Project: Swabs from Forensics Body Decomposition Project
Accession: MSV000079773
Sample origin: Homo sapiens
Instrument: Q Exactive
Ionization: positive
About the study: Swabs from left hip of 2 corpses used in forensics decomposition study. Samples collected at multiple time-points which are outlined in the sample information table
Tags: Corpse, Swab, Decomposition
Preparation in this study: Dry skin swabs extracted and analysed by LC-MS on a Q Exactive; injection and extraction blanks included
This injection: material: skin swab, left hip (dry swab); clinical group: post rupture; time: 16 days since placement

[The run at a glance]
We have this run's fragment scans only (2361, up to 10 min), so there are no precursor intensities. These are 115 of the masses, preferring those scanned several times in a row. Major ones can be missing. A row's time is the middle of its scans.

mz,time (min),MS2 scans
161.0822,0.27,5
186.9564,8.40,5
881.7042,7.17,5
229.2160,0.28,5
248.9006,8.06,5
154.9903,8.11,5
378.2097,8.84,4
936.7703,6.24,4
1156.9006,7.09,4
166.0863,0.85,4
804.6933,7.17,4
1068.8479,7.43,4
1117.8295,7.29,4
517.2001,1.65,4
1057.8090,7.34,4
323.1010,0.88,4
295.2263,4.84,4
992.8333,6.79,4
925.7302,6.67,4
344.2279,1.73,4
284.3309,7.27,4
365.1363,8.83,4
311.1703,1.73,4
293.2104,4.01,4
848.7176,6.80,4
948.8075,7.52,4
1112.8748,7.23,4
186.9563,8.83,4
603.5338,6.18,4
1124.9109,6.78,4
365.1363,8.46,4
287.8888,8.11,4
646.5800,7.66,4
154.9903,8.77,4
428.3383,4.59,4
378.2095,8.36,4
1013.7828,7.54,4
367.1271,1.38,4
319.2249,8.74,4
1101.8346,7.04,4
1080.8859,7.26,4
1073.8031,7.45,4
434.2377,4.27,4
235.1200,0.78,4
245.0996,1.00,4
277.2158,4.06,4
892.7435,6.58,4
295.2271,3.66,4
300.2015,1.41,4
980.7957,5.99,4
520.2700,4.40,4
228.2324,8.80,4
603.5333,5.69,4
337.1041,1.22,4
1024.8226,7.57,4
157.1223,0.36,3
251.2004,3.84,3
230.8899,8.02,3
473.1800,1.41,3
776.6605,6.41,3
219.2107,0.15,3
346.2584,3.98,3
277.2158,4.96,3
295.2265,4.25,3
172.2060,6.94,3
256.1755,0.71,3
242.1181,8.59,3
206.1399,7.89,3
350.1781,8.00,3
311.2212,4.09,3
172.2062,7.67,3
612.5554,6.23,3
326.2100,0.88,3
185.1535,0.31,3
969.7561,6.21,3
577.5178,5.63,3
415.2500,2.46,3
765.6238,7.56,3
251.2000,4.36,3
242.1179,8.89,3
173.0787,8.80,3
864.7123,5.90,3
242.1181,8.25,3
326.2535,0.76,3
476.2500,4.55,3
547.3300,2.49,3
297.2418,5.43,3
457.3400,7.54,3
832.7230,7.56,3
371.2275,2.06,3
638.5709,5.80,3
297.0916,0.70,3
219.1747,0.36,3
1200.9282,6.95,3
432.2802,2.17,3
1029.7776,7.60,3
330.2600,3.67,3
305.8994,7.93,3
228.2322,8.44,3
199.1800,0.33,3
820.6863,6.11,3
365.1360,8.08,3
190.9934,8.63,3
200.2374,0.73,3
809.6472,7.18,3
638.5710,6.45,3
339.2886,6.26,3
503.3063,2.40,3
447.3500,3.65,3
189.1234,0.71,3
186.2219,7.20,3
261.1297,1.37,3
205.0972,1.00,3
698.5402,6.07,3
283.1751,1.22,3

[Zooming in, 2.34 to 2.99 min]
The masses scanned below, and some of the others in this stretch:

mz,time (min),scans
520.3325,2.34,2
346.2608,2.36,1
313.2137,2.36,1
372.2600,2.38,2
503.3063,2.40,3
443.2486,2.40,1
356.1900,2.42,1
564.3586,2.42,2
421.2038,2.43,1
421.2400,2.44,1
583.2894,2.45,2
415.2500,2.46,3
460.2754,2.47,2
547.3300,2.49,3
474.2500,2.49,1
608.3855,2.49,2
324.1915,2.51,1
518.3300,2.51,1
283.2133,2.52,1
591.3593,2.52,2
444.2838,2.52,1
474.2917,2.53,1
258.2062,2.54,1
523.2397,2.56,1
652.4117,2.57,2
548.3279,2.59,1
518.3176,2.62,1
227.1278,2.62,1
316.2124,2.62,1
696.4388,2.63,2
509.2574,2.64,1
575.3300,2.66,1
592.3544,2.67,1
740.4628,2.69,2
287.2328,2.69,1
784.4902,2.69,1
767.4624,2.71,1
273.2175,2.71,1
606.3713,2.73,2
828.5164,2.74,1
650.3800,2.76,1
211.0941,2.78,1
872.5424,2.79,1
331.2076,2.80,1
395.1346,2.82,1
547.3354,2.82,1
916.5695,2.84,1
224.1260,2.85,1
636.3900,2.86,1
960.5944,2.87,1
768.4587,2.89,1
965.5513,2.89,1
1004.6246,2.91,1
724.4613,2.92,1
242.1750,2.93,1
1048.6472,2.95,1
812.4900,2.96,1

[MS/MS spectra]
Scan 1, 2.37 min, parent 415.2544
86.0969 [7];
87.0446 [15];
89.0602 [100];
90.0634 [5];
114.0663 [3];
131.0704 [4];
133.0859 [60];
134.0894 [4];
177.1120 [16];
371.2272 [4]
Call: [M+H]+ of C18H38O10. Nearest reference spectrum Nonaethylene glycol, OCCOCCOCCOCCOCCOCCOCCOCCOCCO; the fit is partial, so an isomer is as likely.
Peak assignments:
- 87.0446 C4H7O2+
- 89.0602 C4H9O2+
- 131.0704 C6H11O3+
- 177.1120 C8H17O4+
- 371.2272 C16H35O9+ (loss of C2H4O)

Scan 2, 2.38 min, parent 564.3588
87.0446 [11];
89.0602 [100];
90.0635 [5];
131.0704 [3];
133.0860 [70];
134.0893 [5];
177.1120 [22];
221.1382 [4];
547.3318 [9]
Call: Neutral formula C24H50O13 ([M+NH4]+); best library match dodecaethylene glycol, SMILES OCCOCCOCCOCCOCCOCCOCCOCCOCCOCCOCCOCCO. No standard was run, so an isomer is possible.
Peak assignments:
- 87.0446 C4H7O2+
- 89.0602 C4H9O2+
- 131.0704 C6H11O3+
- 177.1120 C8H17O4+
- 221.1382 C10H21O5+
- 547.3318 C24H51O13+ (loss of NH3)

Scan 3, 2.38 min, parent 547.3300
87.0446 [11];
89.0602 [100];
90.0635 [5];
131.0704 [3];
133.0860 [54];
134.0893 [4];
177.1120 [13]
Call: Elutes with scan 2, and together they fit one molecule, C24H50O13, as [M+NH4]+ there and [M+H]+ here. [M+H]+ of C24H50O13, probably dodecaethylene glycol, OCCOCCOCCOCCOCCOCCOCCOCCOCCOCCOCCOCCO. (p = 0.84).
Candidates for C24H50O13 [M+H]+, with the chance of each:
- dodecaethylene glycol, OCCOCCOCCOCCOCCOCCOCCOCCOCCOCCOCCOCCO: 84%
- something else: 16%
Peak assignments:
- 87.0446 C4H7O2+
- 89.0602 C4H9O2+
- 177.1120 C8H17O4+

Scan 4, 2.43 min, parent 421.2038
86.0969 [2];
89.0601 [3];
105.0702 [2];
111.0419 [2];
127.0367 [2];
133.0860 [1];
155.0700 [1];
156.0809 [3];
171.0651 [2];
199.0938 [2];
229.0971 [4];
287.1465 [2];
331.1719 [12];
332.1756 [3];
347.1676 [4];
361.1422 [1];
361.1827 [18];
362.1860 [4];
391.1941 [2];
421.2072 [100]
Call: Precursor loses CH2O to 391.1941, C2H4O2 to 361.1827. Fragments with one fitting formula: 156.0809 C11H10N+, 105.0702 C8H9+, 89.0601 C4H9O2+, 86.0969 C5H12N+. No confident formula. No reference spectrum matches.

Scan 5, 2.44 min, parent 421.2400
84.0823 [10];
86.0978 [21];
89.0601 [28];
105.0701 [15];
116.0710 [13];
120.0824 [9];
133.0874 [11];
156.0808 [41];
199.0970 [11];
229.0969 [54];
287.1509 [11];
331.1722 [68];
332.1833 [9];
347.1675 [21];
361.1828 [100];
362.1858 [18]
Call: Fragments with one fitting formula: 156.0808 C11H10N+, 116.0710 C5H10NO2+, 105.0701 C8H9+, 89.0601 C4H9O2+. No confident formula. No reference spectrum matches.

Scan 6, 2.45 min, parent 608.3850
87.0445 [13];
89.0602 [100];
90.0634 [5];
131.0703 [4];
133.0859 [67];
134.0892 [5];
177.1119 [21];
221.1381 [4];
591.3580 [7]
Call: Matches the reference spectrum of HO-PEG13-OH. Formula C26H54O14, ion [M+NH4]+, structure OCCOCCOCCOCCOCCOCCOCCOCCOCCOCCOCCOCCOCCO.
Peak assignments:
- 87.0445 C4H7O2+
- 89.0602 C4H9O2+
- 177.1119 C8H17O4+
- 221.1381 C10H21O5+

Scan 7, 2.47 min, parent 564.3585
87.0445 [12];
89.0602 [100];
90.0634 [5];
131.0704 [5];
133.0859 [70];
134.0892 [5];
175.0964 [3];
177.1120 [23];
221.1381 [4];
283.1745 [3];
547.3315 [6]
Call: C24H50O13, seen as [M+NH4]+. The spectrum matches dodecaethylene glycol, OCCOCCOCCOCCOCCOCCOCCOCCOCCOCCOCCOCCO (MSI level 2). (Organooxygen compounds).
Peak assignments:
- 87.0445 C4H7O2+
- 89.0602 C4H9O2+
- 131.0704 C6H11O3+
- 175.0964 C8H15O4+
- 177.1120 C8H17O4+
- 221.1381 C10H21O5+
- 547.3315 C24H51O13+ (loss of NH3)

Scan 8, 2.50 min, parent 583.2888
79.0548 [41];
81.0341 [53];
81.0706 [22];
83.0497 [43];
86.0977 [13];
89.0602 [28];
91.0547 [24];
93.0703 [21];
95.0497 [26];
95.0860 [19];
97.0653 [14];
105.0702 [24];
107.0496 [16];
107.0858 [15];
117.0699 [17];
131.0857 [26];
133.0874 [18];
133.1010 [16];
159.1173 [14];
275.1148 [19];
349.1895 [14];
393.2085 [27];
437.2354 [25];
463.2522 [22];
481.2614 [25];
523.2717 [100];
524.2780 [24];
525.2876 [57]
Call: Precursor loses C2H4O2 to 523.2717. Fragments with one fitting formula: 159.1173 C12H15+, 131.0857 C10H11+, 117.0699 C9H9+, 107.0858 C8H11+, 107.0496 C7H7O+, 105.0702 C8H9+, 97.0653 C6H9O+, 95.0860 C7H11+, 95.0497 C6H7O+, 93.0703 C7H9+, 91.0547 C7H7+, 89.0602 C4H9O2+, 83.0497 C5H7O+, 81.0706 C6H9+, 81.0341 C5H5O+, 79.0548 C6H7+. No confident formula. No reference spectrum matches.

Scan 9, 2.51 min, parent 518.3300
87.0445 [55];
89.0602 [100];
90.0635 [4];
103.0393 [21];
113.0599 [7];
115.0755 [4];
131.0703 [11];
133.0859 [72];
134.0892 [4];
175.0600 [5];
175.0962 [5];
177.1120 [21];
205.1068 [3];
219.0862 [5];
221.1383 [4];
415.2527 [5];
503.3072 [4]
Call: Fragments with one fitting formula: 103.0393 C4H7O3+, 89.0602 C4H9O2+, 87.0445 C4H7O2+. Ranked ion formulas (unconfirmed): C26H48NO9+, score 0.29. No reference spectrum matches.

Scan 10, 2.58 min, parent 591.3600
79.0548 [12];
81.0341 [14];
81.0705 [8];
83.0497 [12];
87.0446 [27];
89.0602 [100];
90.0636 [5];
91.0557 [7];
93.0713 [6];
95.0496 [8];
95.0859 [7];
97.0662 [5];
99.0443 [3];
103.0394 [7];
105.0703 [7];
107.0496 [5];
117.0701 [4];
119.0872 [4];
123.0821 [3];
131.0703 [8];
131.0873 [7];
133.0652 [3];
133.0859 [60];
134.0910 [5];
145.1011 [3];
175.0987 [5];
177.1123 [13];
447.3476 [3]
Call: Comes out with scan 6, and together they fit one molecule, C26H54O14, as [M+NH4]+ there and [M+H]+ here. [M+H]+ of C26H54O14; a weak lead is HO-PEG13-OH, OCCOCCOCCOCCOCCOCCOCCOCCOCCOCCOCCOCCOCCO or something close to it. (p = 0.51).
Candidates for C26H54O14 [M+H]+, with the chance of each:
- HO-PEG13-OH, OCCOCCOCCOCCOCCOCCOCCOCCOCCOCCOCCOCCOCCO: 36%
- something else: 64%
Peak assignments:
- 79.0548 C6H7+
- 81.0341 C5H5O+
- 81.0705 C6H9+
- 83.0497 C5H7O+
- 87.0446 C4H7O2+
- 89.0602 C4H9O2+
- 95.0496 C6H7O+
- 95.0859 C7H11+
- 103.0394 C4H7O3+
- 105.0703 C8H9+
- 107.0496 C7H7O+
- 131.0703 C6H11O3+
- 177.1123 C8H17O4+

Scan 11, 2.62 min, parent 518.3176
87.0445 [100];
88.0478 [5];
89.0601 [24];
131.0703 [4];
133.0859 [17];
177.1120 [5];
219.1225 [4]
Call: Level 3: related to the [M+NH4]+ ion of undecaethylene glycol, OCCOCCOCCOCCOCCOCCOCCOCCOCCOCCOCCO, with -H2 (-2.0157 Da). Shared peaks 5, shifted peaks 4. So [M+NH4]+ of C22H44O12. Reads as two fewer hydrogens (one more ring or double bond). The scaffold is a hypothesis.
Peak assignments:
- 87.0445 C4H7O2+
- 89.0601 C4H9O2+
- 131.0703 C6H11O3+
- 177.1120 C8H17O4+
- 219.1225 C10H19O5+

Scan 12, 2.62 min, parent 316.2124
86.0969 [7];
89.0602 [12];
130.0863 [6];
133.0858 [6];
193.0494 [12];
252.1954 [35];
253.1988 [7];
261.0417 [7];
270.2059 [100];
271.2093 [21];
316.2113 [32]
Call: Likely formula C16H29NO5 ([M+H]+, ion C16H30NO5+). (p = 0.88). Likely class: Carboxylic acids and derivatives.
Peak assignments:
- 86.0969 C5H12N+
- 89.0602 C4H9O2+
- 130.0863 C6H12NO2+ (loss of C10H18O3)
- 252.1954 C15H26NO2+ (loss of CH2O2 + H2O)
- 270.2059 C15H28NO3+ (loss of CH2O2)
- 316.2113 precursor

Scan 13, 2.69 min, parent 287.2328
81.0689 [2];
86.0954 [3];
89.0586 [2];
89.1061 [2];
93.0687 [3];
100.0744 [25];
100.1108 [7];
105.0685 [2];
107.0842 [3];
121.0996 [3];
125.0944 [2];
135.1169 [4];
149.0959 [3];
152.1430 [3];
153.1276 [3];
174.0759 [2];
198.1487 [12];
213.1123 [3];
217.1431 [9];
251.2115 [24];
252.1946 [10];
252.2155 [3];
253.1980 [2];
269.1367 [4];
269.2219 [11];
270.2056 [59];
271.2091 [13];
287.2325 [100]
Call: Likely formula C15H30N2O3 ([M+H]+, ion C15H31N2O3+). (p = 0.85).
Candidates for C15H30N2O3 [M+H]+, with the chance of each:
- NCCCCNC(=O)CCCCCCCCCC(=O)O (in silico): 15%
- something else: 85%
Peak assignments:
- 135.1169 C10H15+
- 149.0959 C10H13O+
- 152.1430 C10H18N+ (loss of C5H13NO3)
- 153.1276 C10H17O+ (loss of C5H14N2O2)
- 198.1487 C11H20NO2+ (loss of C4H11NO)
- 251.2115 C15H27N2O+ (loss of 2 H2O)
- 269.2219 C15H29N2O2+ (loss of H2O)
- 270.2056 C15H28NO3+ (loss of NH3)
- 287.2325 precursor

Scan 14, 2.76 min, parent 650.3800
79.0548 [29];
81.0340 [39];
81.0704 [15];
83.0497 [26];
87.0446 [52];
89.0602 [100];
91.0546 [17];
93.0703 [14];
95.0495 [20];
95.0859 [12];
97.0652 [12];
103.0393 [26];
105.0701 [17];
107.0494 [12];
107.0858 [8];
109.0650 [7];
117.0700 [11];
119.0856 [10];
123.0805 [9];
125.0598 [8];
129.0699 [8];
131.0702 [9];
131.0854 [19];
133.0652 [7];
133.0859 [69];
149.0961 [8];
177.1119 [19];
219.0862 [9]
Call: Fragments with one fitting formula: 131.0854 C10H11+, 129.0699 C10H9+, 119.0856 C9H11+, 117.0700 C9H9+, 107.0858 C8H11+, 105.0701 C8H9+, 103.0393 C4H7O3+, 97.0652 C6H9O+, 95.0859 C7H11+, 95.0495 C6H7O+, 93.0703 C7H9+, 91.0546 C7H7+, 89.0602 C4H9O2+, 87.0446 C4H7O2+, 83.0497 C5H7O+, 81.0704 C6H9+, 81.0340 C5H5O+, 79.0548 C6H7+. Ranked ion formulas (unconfirmed): C35H57NO8P+, score 0.31. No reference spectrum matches.

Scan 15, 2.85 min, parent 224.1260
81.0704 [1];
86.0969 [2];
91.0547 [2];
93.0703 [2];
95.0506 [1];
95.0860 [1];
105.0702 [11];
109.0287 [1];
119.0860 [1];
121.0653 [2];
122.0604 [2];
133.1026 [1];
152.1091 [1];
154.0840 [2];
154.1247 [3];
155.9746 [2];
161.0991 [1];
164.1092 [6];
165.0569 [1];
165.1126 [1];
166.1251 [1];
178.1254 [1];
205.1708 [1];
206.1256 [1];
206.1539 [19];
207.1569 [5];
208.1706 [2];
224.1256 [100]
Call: Ion formula C10H19NNaO3+; adduct and structure open. This ion alone may not settle the call.

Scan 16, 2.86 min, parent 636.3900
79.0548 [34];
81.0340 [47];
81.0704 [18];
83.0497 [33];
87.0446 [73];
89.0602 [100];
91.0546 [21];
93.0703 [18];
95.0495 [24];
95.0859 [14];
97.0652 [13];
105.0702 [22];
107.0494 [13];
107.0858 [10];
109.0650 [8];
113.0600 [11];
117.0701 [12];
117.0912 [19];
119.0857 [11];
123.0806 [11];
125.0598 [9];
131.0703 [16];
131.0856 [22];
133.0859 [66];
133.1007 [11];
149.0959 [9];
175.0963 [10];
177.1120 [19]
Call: Fragments with one fitting formula: 131.0856 C10H11+, 119.0857 C9H11+, 117.0701 C9H9+, 107.0858 C8H11+, 105.0702 C8H9+, 97.0652 C6H9O+, 95.0859 C7H11+, 95.0495 C6H7O+, 93.0703 C7H9+, 91.0546 C7H7+, 89.0602 C4H9O2+, 87.0446 C4H7O2+, 83.0497 C5H7O+, 81.0704 C6H9+, 81.0340 C5H5O+, 79.0548 C6H7+. No confident formula. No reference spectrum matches.

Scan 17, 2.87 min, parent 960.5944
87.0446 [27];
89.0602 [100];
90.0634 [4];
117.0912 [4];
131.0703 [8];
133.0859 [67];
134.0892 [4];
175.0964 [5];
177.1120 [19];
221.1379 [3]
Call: [M+NH4]+ of C42H86O22, probably OCCOCCOCCOCCOCCOCCOCCOCCOCCOCCOCCOCCOCCOCCOCCOCCOCCOCCOCCOCCOCCO. A better scan would help confirm this. (p = 0.71).
Candidates for C42H86O22 [M+NH4]+, with the chance of each:
- OCCOCCOCCOCCOCCOCCOCCOCCOCCOCCOCCOCCOCCOCCOCCOCCOCCOCCOCCOCCOCCO: 71%
- something else: 29%
Peak assignments:
- 87.0446 C4H7O2+
- 89.0602 C4H9O2+
- 131.0703 C6H11O3+
- 175.0964 C8H15O4+
- 177.1120 C8H17O4+

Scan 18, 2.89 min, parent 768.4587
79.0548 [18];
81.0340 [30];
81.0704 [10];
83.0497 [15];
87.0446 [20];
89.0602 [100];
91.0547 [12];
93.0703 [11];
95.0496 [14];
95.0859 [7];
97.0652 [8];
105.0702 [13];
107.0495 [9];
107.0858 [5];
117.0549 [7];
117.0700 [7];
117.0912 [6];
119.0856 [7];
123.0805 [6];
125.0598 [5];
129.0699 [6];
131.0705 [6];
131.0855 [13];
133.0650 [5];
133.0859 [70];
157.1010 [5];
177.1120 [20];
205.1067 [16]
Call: Likely formula C33H66O18 ([M+NH4]+, ion C33H70NO18+). A better scan would help confirm this. (p = 0.71).
Candidates for C33H66O18 [M+NH4]+, with the chance of each:
- O=C(O)CCOCCOCCOCCOCCOCCOCCOCCOCCOCCOCCOCCOCCOCCOCCOCCO: 13%
- COC(=O)COCCOCCOCCOCCOCCOCCOCCOCCOCCOCCOCCOCCOCCOCCOCCO: 10%
- something else: 77%
Peak assignments:
- 79.0548 C6H7+
- 81.0340 C5H5O+
- 81.0704 C6H9+
- 83.0497 C5H7O+
- 87.0446 C4H7O2+
- 89.0602 C4H9O2+
- 91.0547 C7H7+
- 93.0703 C7H9+
- 95.0496 C6H7O+
- 95.0859 C7H11+
- 97.0652 C6H9O+
- 105.0702 C8H9+
- 107.0495 C7H7O+
- 107.0858 C8H11+
- 117.0549 C5H9O3+
- 117.0700 C9H9+
- 117.0912 C6H13O2+
- 119.0856 C9H11+
- 123.0805 C8H11O+
- 125.0598 C7H9O2+
- 129.0699 C10H9+
- 131.0705 C6H11O3+
- 131.0855 C10H11+
- 133.0650 C9H9O+
- 157.1010 C12H13+
- 177.1120 C8H17O4+
- 205.1067 C9H17O5+

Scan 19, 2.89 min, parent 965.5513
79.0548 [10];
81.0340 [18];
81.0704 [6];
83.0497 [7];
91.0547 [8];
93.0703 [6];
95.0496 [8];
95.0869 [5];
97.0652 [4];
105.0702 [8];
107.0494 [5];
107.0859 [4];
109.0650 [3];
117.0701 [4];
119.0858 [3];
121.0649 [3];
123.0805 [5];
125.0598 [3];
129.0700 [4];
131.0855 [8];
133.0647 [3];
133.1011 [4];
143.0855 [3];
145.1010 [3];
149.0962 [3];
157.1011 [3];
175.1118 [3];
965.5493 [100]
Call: Comes out with scan 17, and the two masses fit one molecule, C42H86O22, as [M+NH4]+ there and [M+Na]+ here. Tentatively OCCOCCOCCOCCOCCOCCOCCOCCOCCOCCOCCOCCOCCOCCOCCOCCOCCOCCOCCOCCOCCO (C42H86O22, [M+Na]+). This ion alone may not settle the call. (p = 0.70).
Peak assignments:
- 79.0548 C6H7+
- 81.0340 C5H5O+
- 81.0704 C6H9+
- 83.0497 C5H7O+
- 91.0547 C7H7+
- 93.0703 C7H9+
- 95.0496 C6H7O+
- 97.0652 C6H9O+
- 105.0702 C8H9+
- 107.0494 C7H7O+
- 107.0859 C8H11+
- 109.0650 C7H9O+
- 117.0701 C9H9+
- 119.0858 C9H11+
- 121.0649 C8H9O+
- 123.0805 C8H11O+
- 125.0598 C7H9O2+
- 129.0700 C10H9+
- 131.0855 C10H11+
- 133.0647 C9H9O+
- 143.0855 C11H11+
- 145.1010 C11H13+
- 149.0962 C10H13O+
- 157.1011 C12H13+
- 175.1118 C12H15O+
- 965.5493 precursor

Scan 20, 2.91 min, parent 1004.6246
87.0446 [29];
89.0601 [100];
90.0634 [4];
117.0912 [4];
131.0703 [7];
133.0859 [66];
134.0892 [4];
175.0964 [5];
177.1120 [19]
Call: [M+NH4]+ of C44H90O23, probably OCCOCCOCCOCCOCCOCCOCCOCCOCCOCCOCCOCCOCCOCCOCCOCCOCCOCCOCCOCCOCCOCCO. (p = 0.75). Likely class: Organooxygen compounds.
Candidates for C44H90O23 [M+NH4]+, with the chance of each:
- OCCOCCOCCOCCOCCOCCOCCOCCOCCOCCOCCOCCOCCOCCOCCOCCOCCOCCOCCOCCOCCOCCO: 75%
- something else: 25%
Peak assignments:
- 87.0446 C4H7O2+
- 89.0601 C4H9O2+
- 131.0703 C6H11O3+
- 175.0964 C8H15O4+
- 177.1120 C8H17O4+

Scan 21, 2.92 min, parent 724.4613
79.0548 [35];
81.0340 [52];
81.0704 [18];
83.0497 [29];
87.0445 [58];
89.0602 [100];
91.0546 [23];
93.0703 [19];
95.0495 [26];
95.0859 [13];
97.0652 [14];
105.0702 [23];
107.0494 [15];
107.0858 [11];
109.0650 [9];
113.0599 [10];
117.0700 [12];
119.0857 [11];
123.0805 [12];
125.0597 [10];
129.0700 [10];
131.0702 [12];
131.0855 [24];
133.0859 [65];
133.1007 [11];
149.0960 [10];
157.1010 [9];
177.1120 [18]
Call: Ranked ion formulas (unconfirmed): C32H71NO14P+, score 0.53; C39H66NO11+, score 0.45. Under C32H71NO14P+: peaks explained: 177.1120 C8H17O4+, 157.1010 C12H13+, 149.0960 C10H13O+, 131.0855 C10H11+, 131.0702 C6H11O3+, 129.0700 C10H9+, 125.0597 C7H9O2+, 123.0805 C8H11O+, 119.0857 C9H11+, 117.0700 C9H9+, 113.0599 C6H9O2+, 109.0650 C7H9O+, 107.0858 C8H11+, 107.0494 C7H7O+, 105.0702 C8H9+, 97.0652 C6H9O+, 95.0859 C7H11+, 95.0495 C6H7O+, 93.0703 C7H9+, 91.0546 C7H7+, 89.0602 C4H9O2+, 87.0445 C4H7O2+, 83.0497 C5H7O+, 81.0704 C6H9+, 81.0340 C5H5O+, 79.0548 C6H7+. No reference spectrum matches.

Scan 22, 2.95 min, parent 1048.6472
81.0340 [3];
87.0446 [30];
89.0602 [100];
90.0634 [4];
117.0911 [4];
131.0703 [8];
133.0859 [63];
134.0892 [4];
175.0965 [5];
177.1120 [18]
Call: Tentatively OCCOCCOCCOCCOCCOCCOCCOCCOCCOCCOCCOCCOCCOCCOCCOCCOCCOCCOCCOCCOCCOCCOCCO (C46H94O24, [M+NH4]+). A better scan would help confirm this. (p = 0.61).
Candidates for C46H94O24 [M+NH4]+, with the chance of each:
- OCCOCCOCCOCCOCCOCCOCCOCCOCCOCCOCCOCCOCCOCCOCCOCCOCCOCCOCCOCCOCCOCCOCCO: 61%
- something else: 39%
Peak assignments:
- 87.0446 C4H7O2+
- 89.0602 C4H9O2+
- 131.0703 C6H11O3+
- 175.0965 C8H15O4+
- 177.1120 C8H17O4+

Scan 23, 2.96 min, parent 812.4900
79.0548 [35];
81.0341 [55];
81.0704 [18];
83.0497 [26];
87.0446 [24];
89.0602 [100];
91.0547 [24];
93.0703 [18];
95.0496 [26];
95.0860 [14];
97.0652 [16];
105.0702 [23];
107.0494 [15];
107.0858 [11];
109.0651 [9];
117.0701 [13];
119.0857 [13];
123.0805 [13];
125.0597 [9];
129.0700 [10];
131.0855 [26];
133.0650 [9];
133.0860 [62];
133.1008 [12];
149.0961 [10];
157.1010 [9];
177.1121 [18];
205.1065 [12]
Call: Fragments with one fitting formula: 157.1010 C12H13+, 131.0855 C10H11+, 129.0700 C10H9+, 119.0857 C9H11+, 117.0701 C9H9+, 109.0651 C7H9O+, 107.0858 C8H11+, 107.0494 C7H7O+, 105.0702 C8H9+, 97.0652 C6H9O+, 95.0860 C7H11+, 95.0496 C6H7O+, 93.0703 C7H9+, 91.0547 C7H7+, 89.0602 C4H9O2+, 87.0446 C4H7O2+, 83.0497 C5H7O+, 81.0704 C6H9+, 81.0341 C5H5O+, 79.0548 C6H7+. No confident formula. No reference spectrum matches.

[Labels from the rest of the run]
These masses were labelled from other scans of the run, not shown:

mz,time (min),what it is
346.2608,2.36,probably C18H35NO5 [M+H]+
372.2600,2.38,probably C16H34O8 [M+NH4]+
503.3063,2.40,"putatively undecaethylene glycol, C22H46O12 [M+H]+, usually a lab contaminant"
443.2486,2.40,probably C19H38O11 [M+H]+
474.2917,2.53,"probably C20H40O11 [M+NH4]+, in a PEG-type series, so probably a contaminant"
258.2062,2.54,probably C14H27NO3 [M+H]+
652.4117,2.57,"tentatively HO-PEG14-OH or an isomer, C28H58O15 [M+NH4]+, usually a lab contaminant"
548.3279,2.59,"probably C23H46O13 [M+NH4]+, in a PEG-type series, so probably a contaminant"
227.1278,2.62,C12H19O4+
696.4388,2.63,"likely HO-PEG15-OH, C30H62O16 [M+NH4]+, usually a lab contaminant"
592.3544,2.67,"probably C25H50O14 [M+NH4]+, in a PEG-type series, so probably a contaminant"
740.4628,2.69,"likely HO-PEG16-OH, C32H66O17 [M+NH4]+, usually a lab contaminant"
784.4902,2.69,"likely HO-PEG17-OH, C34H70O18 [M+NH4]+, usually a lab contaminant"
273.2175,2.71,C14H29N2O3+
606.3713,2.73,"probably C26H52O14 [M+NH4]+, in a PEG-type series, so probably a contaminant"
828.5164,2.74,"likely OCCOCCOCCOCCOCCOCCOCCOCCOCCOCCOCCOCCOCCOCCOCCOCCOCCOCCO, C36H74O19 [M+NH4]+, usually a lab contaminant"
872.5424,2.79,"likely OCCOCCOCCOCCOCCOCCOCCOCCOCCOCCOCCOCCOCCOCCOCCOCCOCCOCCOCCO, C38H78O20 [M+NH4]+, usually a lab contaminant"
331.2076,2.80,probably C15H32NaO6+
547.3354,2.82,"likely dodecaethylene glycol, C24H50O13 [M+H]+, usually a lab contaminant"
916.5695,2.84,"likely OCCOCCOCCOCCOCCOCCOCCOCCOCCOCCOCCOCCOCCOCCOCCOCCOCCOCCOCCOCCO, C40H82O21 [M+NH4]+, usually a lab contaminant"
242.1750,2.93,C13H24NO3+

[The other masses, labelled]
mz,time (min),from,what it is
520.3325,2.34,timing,"probably [M+NH4]+ of the molecule that gives 503.3063 (putatively undecaethylene glycol), usually a lab contaminant"
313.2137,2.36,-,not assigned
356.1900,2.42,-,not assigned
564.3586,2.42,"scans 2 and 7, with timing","probably [M+NH4]+ of the molecule that gives 547.3300 (likely dodecaethylene glycol), usually a lab contaminant"
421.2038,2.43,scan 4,not assigned
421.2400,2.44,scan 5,not assigned
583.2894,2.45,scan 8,not assigned
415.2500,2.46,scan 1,"tentatively Nonaethylene glycol or an isomer, C18H38O10 [M+H]+, usually a lab contaminant"
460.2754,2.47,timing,probably [M+NH4]+ of the molecule that gives 443.2486 (C19H38O11)
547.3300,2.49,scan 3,"likely dodecaethylene glycol, C24H50O13 [M+H]+, usually a lab contaminant"
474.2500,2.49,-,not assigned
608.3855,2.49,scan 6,"putatively HO-PEG13-OH, C26H54O14 [M+NH4]+, usually a lab contaminant"
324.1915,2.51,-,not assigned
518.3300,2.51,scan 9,not assigned
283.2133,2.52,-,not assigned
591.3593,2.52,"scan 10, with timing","probably [M+H]+ of the molecule that gives 608.3855 (putatively HO-PEG13-OH), usually a lab contaminant"
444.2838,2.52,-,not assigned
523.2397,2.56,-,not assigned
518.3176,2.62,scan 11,"probably C22H44O12 [M+NH4]+, in a PEG-type series, so probably a contaminant"
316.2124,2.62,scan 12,probably C16H29NO5 [M+H]+
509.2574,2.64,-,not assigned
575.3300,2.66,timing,"probably [M+H]+ of the molecule that gives 592.3544 (C25H50O14), in a PEG-type series, so probably a contaminant"
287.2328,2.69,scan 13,probably C15H30N2O3 [M+H]+
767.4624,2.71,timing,"probably [M+H]+ of the molecule that gives 784.4902 (likely HO-PEG17-OH), usually a lab contaminant"
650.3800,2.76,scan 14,not assigned
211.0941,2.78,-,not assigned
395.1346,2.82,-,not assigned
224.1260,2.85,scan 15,probably C10H19NNaO3+
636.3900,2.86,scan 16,not assigned
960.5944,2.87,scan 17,"likely OCCOCCOCCOCCOCCOCCOCCOCCOCCOCCOCCOCCOCCOCCOCCOCCOCCOCCOCCOCCOCCO, C42H86O22 [M+NH4]+, usually a lab contaminant"
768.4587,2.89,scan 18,"probably C33H66O18 [M+NH4]+, in a PEG-type series, so probably a contaminant"
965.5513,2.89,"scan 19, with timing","probably [M+Na]+ of the molecule that gives 960.5944 (C42H86O22), usually a lab contaminant"
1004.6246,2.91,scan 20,"likely OCCOCCOCCOCCOCCOCCOCCOCCOCCOCCOCCOCCOCCOCCOCCOCCOCCOCCOCCOCCOCCOCCO, C44H90O23 [M+NH4]+, usually a lab contaminant"
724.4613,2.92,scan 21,not assigned
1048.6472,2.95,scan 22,"tentatively OCCOCCOCCOCCOCCOCCOCCOCCOCCOCCOCCOCCOCCOCCOCCOCCOCCOCCOCCOCCOCCOCCOCCO, C46H94O24 [M+NH4]+, usually a lab contaminant"
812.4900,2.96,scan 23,not assigned

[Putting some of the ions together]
- At 2.40 min, 2 masses probably come from one molecule, putatively undecaethylene glycol (C22H46O12), usually a lab contaminant: 503.3063 [M+H]+ and 520.3325 [M+NH4]+.
- At 2.40 min, 2 masses probably come from one molecule, C19H38O11: 443.2486 [M+H]+ and 460.2754 [M+NH4]+.
- At 2.49 min, 2 masses probably come from one molecule, likely dodecaethylene glycol (C24H50O13), usually a lab contaminant: 547.3300 [M+H]+ and 564.3586 [M+NH4]+.
- At 2.49 min, 2 masses probably come from one molecule, putatively HO-PEG13-OH (C26H54O14), usually a lab contaminant: 608.3855 [M+NH4]+ and 591.3593 [M+H]+.
- At 2.67 min, 2 masses probably come from one molecule, C25H50O14, in a PEG-type series, so probably a contaminant: 592.3544 [M+NH4]+ and 575.3300 [M+H]+.
- At 2.69 min, 2 masses probably come from one molecule, likely HO-PEG17-OH (C34H70O18), usually a lab contaminant: 784.4902 [M+NH4]+ and 767.4624 [M+H]+.
- At 2.87 min, 2 masses probably come from one molecule, likely OCCOCCOCCOCCOCCOCCOCCOCCOCCOCCOCCOCCOCCOCCOCCOCCOCCOCCOCCOCCOCCO (C42H86O22), usually a lab contaminant: 960.5944 [M+NH4]+ and 965.5513 [M+Na]+.